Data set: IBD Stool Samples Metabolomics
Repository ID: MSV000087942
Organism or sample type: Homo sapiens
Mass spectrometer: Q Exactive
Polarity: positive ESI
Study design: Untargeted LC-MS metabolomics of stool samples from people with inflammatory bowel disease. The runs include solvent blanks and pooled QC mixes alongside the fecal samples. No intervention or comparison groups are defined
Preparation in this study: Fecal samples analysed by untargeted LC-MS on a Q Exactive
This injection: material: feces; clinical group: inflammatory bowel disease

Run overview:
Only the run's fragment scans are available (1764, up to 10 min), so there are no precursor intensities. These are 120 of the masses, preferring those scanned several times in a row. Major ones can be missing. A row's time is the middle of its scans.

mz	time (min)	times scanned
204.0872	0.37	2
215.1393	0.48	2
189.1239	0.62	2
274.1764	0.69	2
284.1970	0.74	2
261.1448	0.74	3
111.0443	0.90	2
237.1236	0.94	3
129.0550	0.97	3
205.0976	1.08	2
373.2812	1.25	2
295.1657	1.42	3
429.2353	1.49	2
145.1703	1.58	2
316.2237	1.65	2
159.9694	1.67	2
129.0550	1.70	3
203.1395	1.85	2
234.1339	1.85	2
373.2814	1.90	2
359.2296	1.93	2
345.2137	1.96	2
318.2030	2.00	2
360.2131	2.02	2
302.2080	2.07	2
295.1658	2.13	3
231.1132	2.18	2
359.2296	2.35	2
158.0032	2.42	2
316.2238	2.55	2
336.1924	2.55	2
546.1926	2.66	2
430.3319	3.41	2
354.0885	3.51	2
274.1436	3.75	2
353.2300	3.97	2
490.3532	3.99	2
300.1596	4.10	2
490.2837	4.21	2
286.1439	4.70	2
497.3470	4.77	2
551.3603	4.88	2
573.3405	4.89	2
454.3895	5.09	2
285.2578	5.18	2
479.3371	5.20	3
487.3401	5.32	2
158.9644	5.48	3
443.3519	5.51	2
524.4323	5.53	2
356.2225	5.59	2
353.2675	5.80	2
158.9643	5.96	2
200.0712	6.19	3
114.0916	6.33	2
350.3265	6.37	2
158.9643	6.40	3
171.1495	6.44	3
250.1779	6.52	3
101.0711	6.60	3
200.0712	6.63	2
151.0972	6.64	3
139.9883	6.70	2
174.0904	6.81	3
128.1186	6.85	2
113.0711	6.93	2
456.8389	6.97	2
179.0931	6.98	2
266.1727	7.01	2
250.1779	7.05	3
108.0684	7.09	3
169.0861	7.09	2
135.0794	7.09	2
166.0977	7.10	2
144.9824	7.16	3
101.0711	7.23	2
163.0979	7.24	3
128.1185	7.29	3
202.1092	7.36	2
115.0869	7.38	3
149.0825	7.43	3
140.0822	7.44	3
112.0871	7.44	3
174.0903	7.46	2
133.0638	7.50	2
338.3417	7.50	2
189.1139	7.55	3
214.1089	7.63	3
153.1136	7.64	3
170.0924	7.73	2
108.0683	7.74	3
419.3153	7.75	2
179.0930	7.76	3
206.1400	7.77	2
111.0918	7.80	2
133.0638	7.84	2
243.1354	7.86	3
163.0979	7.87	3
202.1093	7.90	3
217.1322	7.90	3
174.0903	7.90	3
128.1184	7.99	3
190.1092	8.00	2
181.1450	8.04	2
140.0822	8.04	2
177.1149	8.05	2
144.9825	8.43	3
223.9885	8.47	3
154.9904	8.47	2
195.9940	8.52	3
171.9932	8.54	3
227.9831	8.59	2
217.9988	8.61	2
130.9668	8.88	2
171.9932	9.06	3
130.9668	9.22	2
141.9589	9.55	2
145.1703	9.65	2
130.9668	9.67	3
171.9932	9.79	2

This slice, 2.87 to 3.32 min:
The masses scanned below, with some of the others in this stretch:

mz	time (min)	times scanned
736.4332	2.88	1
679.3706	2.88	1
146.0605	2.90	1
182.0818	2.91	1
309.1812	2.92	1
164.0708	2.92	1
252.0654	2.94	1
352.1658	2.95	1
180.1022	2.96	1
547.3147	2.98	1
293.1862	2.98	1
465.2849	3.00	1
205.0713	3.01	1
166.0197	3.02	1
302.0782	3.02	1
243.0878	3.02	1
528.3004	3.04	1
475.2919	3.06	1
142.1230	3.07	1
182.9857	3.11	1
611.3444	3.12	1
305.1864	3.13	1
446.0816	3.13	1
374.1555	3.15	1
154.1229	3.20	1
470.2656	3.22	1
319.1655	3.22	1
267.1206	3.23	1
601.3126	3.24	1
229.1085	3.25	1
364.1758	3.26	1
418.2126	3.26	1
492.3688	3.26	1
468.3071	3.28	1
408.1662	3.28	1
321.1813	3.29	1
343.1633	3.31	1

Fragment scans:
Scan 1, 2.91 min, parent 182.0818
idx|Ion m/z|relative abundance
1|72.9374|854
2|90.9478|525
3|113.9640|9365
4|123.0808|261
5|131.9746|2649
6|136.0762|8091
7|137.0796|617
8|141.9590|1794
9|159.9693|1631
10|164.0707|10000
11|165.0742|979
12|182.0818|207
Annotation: Ion C9H12NO3+, likely [M+H]+ of C9H11NO3; structure open. Estimated probability 0.90.
Peak formulas, by exact mass: 136.0762 = C8H10NO+; 164.0707 = C9H10NO2+; 182.0818 = C9H12NO3+ precursor

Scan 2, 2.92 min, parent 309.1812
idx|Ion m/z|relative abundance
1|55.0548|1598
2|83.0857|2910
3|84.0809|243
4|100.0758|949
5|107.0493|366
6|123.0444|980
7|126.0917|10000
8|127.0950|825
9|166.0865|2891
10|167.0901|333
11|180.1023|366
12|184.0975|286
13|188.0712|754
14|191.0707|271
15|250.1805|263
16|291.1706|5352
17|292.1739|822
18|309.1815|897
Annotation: Ion C16H25N2O4+, likely [M+H]+ of C16H24N2O4; structure open. Estimated probability 0.75. Class: Carboxylic acids and derivatives. This scan alone may not settle the call.
Peak formulas, by exact mass: 55.0548 = C4H7+; 83.0857 = C6H11+; 100.0758 = C5H10NO+; 123.0444 = C7H7O2+; 126.0917 = C7H12NO+; 166.0865 = C9H12NO2+; 291.1706 = C16H23N2O3+; 309.1815 = C16H25N2O4+ precursor

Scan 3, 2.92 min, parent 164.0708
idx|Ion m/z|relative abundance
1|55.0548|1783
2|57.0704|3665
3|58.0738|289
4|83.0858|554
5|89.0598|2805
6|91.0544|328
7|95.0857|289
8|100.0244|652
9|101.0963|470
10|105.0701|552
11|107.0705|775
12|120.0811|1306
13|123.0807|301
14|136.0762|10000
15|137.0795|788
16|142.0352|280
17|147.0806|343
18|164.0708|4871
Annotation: Ion formula C9H10NO2+; adduct and structure open. Estimated probability 0.95.
Peak formulas, by exact mass: 55.0548 = C4H7+; 105.0701 = C8H9+; 120.0811 = C8H10N+; 136.0762 = C8H10NO+; 164.0708 = C9H10NO2+ precursor

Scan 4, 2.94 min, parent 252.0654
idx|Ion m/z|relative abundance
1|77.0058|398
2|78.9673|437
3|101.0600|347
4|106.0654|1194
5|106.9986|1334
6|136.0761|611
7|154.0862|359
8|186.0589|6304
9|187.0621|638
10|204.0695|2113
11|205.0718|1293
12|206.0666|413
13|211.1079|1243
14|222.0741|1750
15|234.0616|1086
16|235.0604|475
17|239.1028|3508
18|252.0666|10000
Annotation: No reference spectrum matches. No formula scored well. By mass alone: 101.0600 C5H9O2+.

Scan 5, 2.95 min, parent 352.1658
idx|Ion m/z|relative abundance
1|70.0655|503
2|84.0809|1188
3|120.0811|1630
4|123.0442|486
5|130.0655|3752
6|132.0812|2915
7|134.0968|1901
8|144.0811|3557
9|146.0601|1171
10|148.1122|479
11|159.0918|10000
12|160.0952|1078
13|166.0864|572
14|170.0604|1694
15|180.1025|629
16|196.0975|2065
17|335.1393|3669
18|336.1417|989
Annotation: C20H21N3O3, [M+H]+: Trp-Phe or an isomer (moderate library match). NC(Cc1c[nH]c2ccccc12)C(=O)NC(Cc1ccccc1)C(=O)O. (Organic acids and derivatives / Carboxylic acids and derivatives).
Peak formulas, by exact mass: 120.0811 = C8H10N+; 130.0655 = C9H8N+; 132.0812 = C9H10N+; 144.0811 = C10H10N+; 146.0601 = C9H8NO+; 159.0918 = C10H11N2+; 166.0864 = C9H12NO2+; 170.0604 = C11H8NO+; 335.1393 = C20H19N2O3+

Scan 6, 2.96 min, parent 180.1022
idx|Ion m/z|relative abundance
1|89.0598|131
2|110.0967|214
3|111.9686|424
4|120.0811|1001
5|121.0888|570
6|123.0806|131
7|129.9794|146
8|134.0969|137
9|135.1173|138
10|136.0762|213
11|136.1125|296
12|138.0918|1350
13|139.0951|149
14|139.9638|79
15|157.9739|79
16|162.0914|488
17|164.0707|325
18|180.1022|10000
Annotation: Ion formula C10H14NO2+; adduct and structure open. This scan alone may not settle the call. Estimated probability 0.95.
Peak formulas, by exact mass: 110.0967 = C7H12N+; 120.0811 = C8H10N+; 121.0888 = C8H11N+•; 123.0806 = C8H11O+; 134.0969 = C9H12N+; 136.0762 = C8H10NO+; 136.1125 = C9H14N+; 138.0918 = C8H12NO+; 162.0914 = C10H12NO+; 164.0707 = C9H10NO2+; 180.1022 = C10H14NO2+ precursor

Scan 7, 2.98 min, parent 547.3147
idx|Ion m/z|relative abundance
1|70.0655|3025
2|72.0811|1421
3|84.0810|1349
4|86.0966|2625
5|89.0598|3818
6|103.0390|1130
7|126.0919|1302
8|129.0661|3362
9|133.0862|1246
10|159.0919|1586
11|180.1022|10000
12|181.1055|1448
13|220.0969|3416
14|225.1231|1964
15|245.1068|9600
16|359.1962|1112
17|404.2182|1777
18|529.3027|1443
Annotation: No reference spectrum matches. No formula scored well. By mass alone: 159.0919 C10H11N2+, 133.0862 C6H13O3+, 129.0661 C5H9N2O2+, 126.0919 C7H12NO+, 103.0390 C4H7O3+, 89.0598 C4H9O2+, 86.0966 C5H12N+, 84.0810 C5H10N+, 72.0811 C4H10N+, 70.0655 C4H8N+. Possible markers: 159.0919 (tryptophan immonium), 89.0598 (polyethylene glycol unit), 86.0966 (leucine or isoleucine immonium).

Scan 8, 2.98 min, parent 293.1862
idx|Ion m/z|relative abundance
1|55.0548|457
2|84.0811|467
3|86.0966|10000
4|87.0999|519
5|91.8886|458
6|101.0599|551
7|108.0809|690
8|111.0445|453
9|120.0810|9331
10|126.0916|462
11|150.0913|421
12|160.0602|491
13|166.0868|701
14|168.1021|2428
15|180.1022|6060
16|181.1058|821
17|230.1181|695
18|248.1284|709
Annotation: Tentatively COC(=O)C(Cc1ccccc1)NC(=O)C(N)CC(C)C or a related isomer (C16H24N2O3, [M+H]+). Estimated probability 0.50. Class: Carboxylic acids and derivatives.
Peak formulas, by exact mass: 55.0548 = C4H7+; 84.0811 = C5H10N+; 86.0966 = C5H12N+; 101.0599 = C5H9O2+; 108.0809 = C7H10N+; 111.0445 = C6H7O2+; 120.0810 = C8H10N+; 126.0916 = C7H12NO+; 150.0913 = C9H12NO+; 166.0868 = C9H12NO2+; 168.1021 = C9H14NO2+; 180.1022 = C10H14NO2+; 230.1181 = C14H16NO2+; 248.1284 = C14H18NO3+
Chance of each structure for C16H24N2O3 [M+H]+: COC(=O)C(Cc1ccccc1)NC(=O)C(N)CC(C)C, p=0.24; CCC(C)C(N)C(=O)NC(Cc1ccccc1)C(=O)OC (in silico), p=0.03; not listed, p=0.73

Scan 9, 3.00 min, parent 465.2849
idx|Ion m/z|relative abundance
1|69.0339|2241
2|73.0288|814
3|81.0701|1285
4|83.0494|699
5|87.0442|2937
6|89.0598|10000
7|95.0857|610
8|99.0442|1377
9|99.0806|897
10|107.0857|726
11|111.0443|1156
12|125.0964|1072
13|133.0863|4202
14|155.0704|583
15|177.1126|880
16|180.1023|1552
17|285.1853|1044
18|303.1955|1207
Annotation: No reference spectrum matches. Tentative formulas, best first: C26H41O7+ 0.82. If C26H41O7+: assigned ions: 303.1955 C19H27O3+, 285.1853 C19H25O2+, 155.0704 C8H11O3+, 125.0964 C8H13O+, 111.0443 C6H7O2+, 107.0857 C8H11+, 99.0806 C6H11O+, 99.0442 C5H7O2+, 95.0857 C7H11+, 87.0442 C4H7O2+, 83.0494 C5H7O+, 81.0701 C6H9+, 73.0288 C3H5O2+, 69.0339 C4H5O+.

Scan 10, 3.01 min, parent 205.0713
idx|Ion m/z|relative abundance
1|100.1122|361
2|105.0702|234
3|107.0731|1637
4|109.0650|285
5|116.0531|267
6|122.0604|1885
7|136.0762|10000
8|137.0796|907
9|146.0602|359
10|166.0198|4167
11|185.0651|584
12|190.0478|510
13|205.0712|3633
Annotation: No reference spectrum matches. No formula scored well. By mass alone: 136.0762 C8H10NO+, 122.0604 C7H8NO+. Possible markers: 136.0762 (tyrosine immonium).

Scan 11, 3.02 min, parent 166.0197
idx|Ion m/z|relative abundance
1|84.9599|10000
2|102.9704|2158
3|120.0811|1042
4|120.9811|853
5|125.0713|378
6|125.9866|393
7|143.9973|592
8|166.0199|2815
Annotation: Likely inorganic or metal-containing ion. Estimated probability 0.80.

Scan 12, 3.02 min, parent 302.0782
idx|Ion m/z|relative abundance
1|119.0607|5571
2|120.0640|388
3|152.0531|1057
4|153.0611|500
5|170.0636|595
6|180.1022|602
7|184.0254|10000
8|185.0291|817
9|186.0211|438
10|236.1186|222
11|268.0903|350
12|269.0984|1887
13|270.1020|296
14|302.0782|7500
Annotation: Formula C15H15N3S2 ([M+H]+), rings plus double bonds: 10. No structure assigned.
Peak formulas, by exact mass: 119.0607 = C7H7N2+; 152.0531 = C8H10NS+; 184.0254 = C8H10NS2+; 269.0984 = C15H15N3S+•; 302.0782 = C15H16N3S2+ precursor

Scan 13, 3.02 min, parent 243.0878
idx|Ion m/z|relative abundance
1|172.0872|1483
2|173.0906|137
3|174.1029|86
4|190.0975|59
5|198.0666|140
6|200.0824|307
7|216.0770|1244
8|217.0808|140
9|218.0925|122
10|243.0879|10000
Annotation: Level 2: lumichrome | C12H10N4O2 | [M+H]+ | Cc1cc2nc3[nH]c(=O)[nH]c(=O)c3nc2cc1C. Belongs to Organoheterocyclic compounds / Pteridines and derivatives.
Peak formulas, by exact mass: 172.0872 = C10H10N3+; 198.0666 = C11H8N3O+; 200.0824 = C11H10N3O+; 216.0770 = C11H10N3O2+; 243.0879 = C12H11N4O2+ precursor

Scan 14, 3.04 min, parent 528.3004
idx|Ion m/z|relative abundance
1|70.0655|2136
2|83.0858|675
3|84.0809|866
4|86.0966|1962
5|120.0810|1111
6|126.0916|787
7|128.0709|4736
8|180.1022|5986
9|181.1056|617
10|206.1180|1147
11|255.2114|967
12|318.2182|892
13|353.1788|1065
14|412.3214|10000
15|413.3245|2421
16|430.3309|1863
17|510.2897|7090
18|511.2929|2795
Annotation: Tentative composition C27H46NO7S+. Estimated probability 0.56.
Peak formulas, by exact mass: 70.0655 = C4H8N+; 83.0858 = C6H11+; 84.0809 = C5H10N+; 86.0966 = C5H12N+; 120.0810 = C8H10N+; 126.0916 = C7H12NO+; 128.0709 = C6H10NO2+; 180.1022 = C10H14NO2+; 206.1180 = C12H16NO2+; 255.2114 = C19H27+; 353.1788 = C19H29O4S+; 430.3309 = C27H44NO3+; 510.2897 = C27H44NO6S+

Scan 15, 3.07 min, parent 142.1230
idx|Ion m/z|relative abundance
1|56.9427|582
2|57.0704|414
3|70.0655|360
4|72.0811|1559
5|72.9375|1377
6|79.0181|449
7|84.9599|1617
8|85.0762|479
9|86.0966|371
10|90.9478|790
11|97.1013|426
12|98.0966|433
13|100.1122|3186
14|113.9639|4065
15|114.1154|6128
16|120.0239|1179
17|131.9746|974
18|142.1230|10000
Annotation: Tentative composition C8H16NO+. May be an in-source fragment.

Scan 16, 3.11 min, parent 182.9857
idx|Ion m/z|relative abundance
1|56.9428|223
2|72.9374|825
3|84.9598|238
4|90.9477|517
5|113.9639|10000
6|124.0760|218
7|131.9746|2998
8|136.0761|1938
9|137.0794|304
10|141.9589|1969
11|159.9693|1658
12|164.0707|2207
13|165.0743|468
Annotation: Likely inorganic or metal-containing ion. Estimated probability 0.80.

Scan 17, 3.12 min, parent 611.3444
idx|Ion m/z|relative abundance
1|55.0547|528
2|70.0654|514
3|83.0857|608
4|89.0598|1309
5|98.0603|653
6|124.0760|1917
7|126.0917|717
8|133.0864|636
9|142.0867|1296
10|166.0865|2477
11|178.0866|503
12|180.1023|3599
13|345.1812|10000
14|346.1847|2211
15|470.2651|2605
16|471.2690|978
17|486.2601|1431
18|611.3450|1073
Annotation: Ion C33H47N4O7+, likely [M+H]+ of C33H46N4O7; structure open. Estimated probability 0.85. Class: Tetrapyrroles and derivatives.
Peak formulas, by exact mass: 55.0547 = C4H7+; 70.0654 = C4H8N+; 83.0857 = C6H11+; 98.0603 = C5H8NO+; 124.0760 = C7H10NO+; 126.0917 = C7H12NO+; 142.0867 = C7H12NO2+; 166.0865 = C9H12NO2+; 178.0866 = C10H12NO2+; 180.1023 = C10H14NO2+; 345.1812 = C19H25N2O4+; 470.2651 = C26H36N3O5+; 486.2601 = C26H36N3O6+; 611.3450 = C33H47N4O7+ precursor
Chance of each structure for C33H46N4O7 [M+H]+: CCC1C(C=C2NC(Cc3[nH]c(CC4NC(=O)C(C(C)O)=C4C)c(C)c3CCC(=O)O)=C(CCC(=O)O)C2C)NC(=O)C1C, p=0.09; CCC1C(CC2=NC(Cc3[nH]c(CC4NC(=O)C(CCO)=C4C)c(C)c3CCC(=O)O)C(CCC(=O)O)=C2C)NC(=O)C1C (in silico), p=0.07; CCC1=C(C)C(Cc2[nH]c(Cc3[nH]c(CC4NC(=O)C(C)C4CCO)c(C)c3CCC(=O)O)c(CCC(=O)O)c2C)NC1=O (in silico), p=0.04; not listed, p=0.80

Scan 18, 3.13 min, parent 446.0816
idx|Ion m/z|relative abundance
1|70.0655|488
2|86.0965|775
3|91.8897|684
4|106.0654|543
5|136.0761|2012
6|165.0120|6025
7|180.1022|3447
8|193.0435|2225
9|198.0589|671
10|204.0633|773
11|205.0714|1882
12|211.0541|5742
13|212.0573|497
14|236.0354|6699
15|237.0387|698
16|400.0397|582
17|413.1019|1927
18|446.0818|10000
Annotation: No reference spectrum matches. Tentative formulas, best first: C18H21N3NaO5S2+ 0.16. By mass alone: 136.0761 C8H10NO+, 106.0654 C7H8N+, 86.0965 C5H12N+, 70.0655 C4H8N+. Possible markers: 136.0761 (tyrosine immonium).

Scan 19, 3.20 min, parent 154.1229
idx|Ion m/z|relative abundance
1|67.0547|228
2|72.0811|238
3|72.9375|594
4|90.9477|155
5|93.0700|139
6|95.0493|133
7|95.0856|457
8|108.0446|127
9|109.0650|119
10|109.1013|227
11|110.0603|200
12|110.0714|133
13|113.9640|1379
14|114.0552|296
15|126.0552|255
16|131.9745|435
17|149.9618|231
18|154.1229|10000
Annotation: Tentative composition C9H16NO+.

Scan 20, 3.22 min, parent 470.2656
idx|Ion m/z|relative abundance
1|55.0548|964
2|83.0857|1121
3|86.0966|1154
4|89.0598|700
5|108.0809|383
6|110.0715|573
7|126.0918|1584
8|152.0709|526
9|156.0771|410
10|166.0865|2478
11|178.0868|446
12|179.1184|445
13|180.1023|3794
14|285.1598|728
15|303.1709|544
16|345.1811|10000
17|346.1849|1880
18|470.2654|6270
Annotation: Ion formula C26H36N3O5+; adduct and structure open. May be an in-source fragment. Estimated probability 0.91.
Peak formulas, by exact mass: 55.0548 = C4H7+; 83.0857 = C6H11+; 86.0966 = C5H12N+; 110.0715 = C5H8N3+; 126.0918 = C7H12NO+; 152.0709 = C8H10NO2+; 156.0771 = C6H10N3O2+; 166.0865 = C9H12NO2+; 178.0868 = C10H12NO2+; 179.1184 = C10H15N2O+; 180.1023 = C10H14NO2+; 285.1598 = C17H21N2O2+; 303.1709 = C17H23N2O3+; 345.1811 = C19H25N2O4+; 470.2654 = C26H36N3O5+ precursor

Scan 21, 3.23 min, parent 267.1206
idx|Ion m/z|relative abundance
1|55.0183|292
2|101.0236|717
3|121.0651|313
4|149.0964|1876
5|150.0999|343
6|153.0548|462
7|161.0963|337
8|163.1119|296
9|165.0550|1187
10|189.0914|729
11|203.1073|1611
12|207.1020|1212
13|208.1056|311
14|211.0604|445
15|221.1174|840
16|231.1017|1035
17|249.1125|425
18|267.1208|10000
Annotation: Tentative composition C12H20NaO5+. This ion alone may not settle the call. Estimated probability 0.84.
Peak formulas, by exact mass: 55.0183 = C3H3O+; 101.0236 = C4H5O3+; 121.0651 = C8H9O+; 149.0964 = C10H13O+; 153.0548 = C8H9O3+; 161.0963 = C11H13O+; 163.1119 = C11H15O+; 165.0550 = C9H9O3+; 189.0914 = C12H13O2+; 207.1020 = C12H15O3+; 267.1208 = C12H20NaO5+ precursor

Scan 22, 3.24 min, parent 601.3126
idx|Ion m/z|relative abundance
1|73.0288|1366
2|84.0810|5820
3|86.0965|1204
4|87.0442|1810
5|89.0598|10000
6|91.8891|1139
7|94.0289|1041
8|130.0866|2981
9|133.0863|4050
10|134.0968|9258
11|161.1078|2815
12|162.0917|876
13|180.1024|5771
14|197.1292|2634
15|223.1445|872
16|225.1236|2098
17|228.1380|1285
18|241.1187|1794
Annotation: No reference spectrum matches. Tentative formulas, best first: C32H45N2O9+ 0.29. By mass alone: 161.1078 C10H13N2+, 134.0968 C9H12N+, 133.0863 C6H13O3+, 130.0866 C6H12NO2+, 94.0289 C5H4NO+, 89.0598 C4H9O2+, 87.0442 C4H7O2+, 86.0965 C5H12N+, 84.0810 C5H10N+, 73.0288 C3H5O2+. Possible markers: 133.0863 (polyethylene glycol unit), 89.0598 (polyethylene glycol unit), 84.0810 (lysine or pipecolate immonium).

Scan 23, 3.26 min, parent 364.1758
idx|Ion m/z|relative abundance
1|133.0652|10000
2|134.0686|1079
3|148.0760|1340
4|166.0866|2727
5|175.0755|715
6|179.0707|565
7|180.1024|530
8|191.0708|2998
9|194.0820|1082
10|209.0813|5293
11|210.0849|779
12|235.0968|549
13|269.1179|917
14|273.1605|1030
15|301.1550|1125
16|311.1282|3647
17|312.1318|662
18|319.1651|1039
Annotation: Ion formula C19H26NO6+; adduct and structure open. Estimated probability 1.00.
Peak formulas, by exact mass: 133.0652 = C9H9O+; 166.0866 = C9H12NO2+; 175.0755 = C11H11O2+; 179.0707 = C10H11O3+; 180.1024 = C10H14NO2+; 191.0708 = C11H11O3+; 194.0820 = C10H12NO3+; 209.0813 = C11H13O4+; 235.0968 = C13H15O4+; 269.1179 = C17H17O3+; 311.1282 = C19H19O4+

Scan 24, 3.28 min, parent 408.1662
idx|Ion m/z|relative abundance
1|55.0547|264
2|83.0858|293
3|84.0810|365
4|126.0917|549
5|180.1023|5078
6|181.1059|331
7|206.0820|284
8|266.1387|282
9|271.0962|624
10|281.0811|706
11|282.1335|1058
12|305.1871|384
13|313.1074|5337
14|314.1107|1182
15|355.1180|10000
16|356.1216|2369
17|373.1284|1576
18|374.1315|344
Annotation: Ion formula C20H26NO8+; adduct and structure open. Estimated probability 0.99.
Peak formulas, by exact mass: 180.1023 = C10H14NO2+; 271.0962 = C16H15O4+; 281.0811 = C17H13O4+; 282.1335 = C14H20NO5+; 313.1074 = C18H17O5+; 355.1180 = C20H19O6+; 373.1284 = C20H21O7+

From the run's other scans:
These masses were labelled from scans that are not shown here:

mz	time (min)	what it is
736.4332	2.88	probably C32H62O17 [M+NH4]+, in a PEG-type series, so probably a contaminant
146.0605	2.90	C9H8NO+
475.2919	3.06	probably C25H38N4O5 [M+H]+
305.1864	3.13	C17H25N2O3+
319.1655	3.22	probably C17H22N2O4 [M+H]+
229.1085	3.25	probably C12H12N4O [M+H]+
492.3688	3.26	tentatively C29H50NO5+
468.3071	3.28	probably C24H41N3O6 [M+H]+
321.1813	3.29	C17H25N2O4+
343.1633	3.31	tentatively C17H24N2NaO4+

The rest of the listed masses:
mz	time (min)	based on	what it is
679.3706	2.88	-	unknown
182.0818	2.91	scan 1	probably C9H11NO3 [M+H]+
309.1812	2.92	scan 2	probably C16H24N2O4 [M+H]+
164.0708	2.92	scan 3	C9H10NO2+
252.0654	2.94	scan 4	unknown
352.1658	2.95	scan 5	tentatively Trp-Phe or an isomer, C20H21N3O3 [M+H]+
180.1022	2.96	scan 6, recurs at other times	probably C10H14NO2+ (perhaps background, or a peak's tail)
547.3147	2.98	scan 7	unknown
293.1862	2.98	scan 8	tentatively COC(=O)C(Cc1ccccc1)NC(=O)C(N)CC(C)C or an isomer, C16H24N2O3 [M+H]+
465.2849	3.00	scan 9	unknown
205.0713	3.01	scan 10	unknown
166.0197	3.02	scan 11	probably an inorganic or metal-containing ion
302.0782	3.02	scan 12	probably C15H15N3S2 [M+H]+
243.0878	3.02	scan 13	putatively lumichrome, C12H10N4O2 [M+H]+
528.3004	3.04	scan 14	tentatively C27H46NO7S+
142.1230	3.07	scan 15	tentatively C8H16NO+
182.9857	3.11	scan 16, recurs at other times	probably an inorganic or metal-containing ion (perhaps background, or a peak's tail)
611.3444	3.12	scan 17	probably C33H46N4O7 [M+H]+
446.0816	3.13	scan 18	unknown
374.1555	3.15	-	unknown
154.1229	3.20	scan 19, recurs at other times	tentatively C9H16NO+ (perhaps background, or a peak's tail)
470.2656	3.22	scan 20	probably C26H36N3O5+
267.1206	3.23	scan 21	tentatively C12H20NaO5+
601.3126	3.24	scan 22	unknown
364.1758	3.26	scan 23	C19H26NO6+
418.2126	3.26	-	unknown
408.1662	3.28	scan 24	C20H26NO8+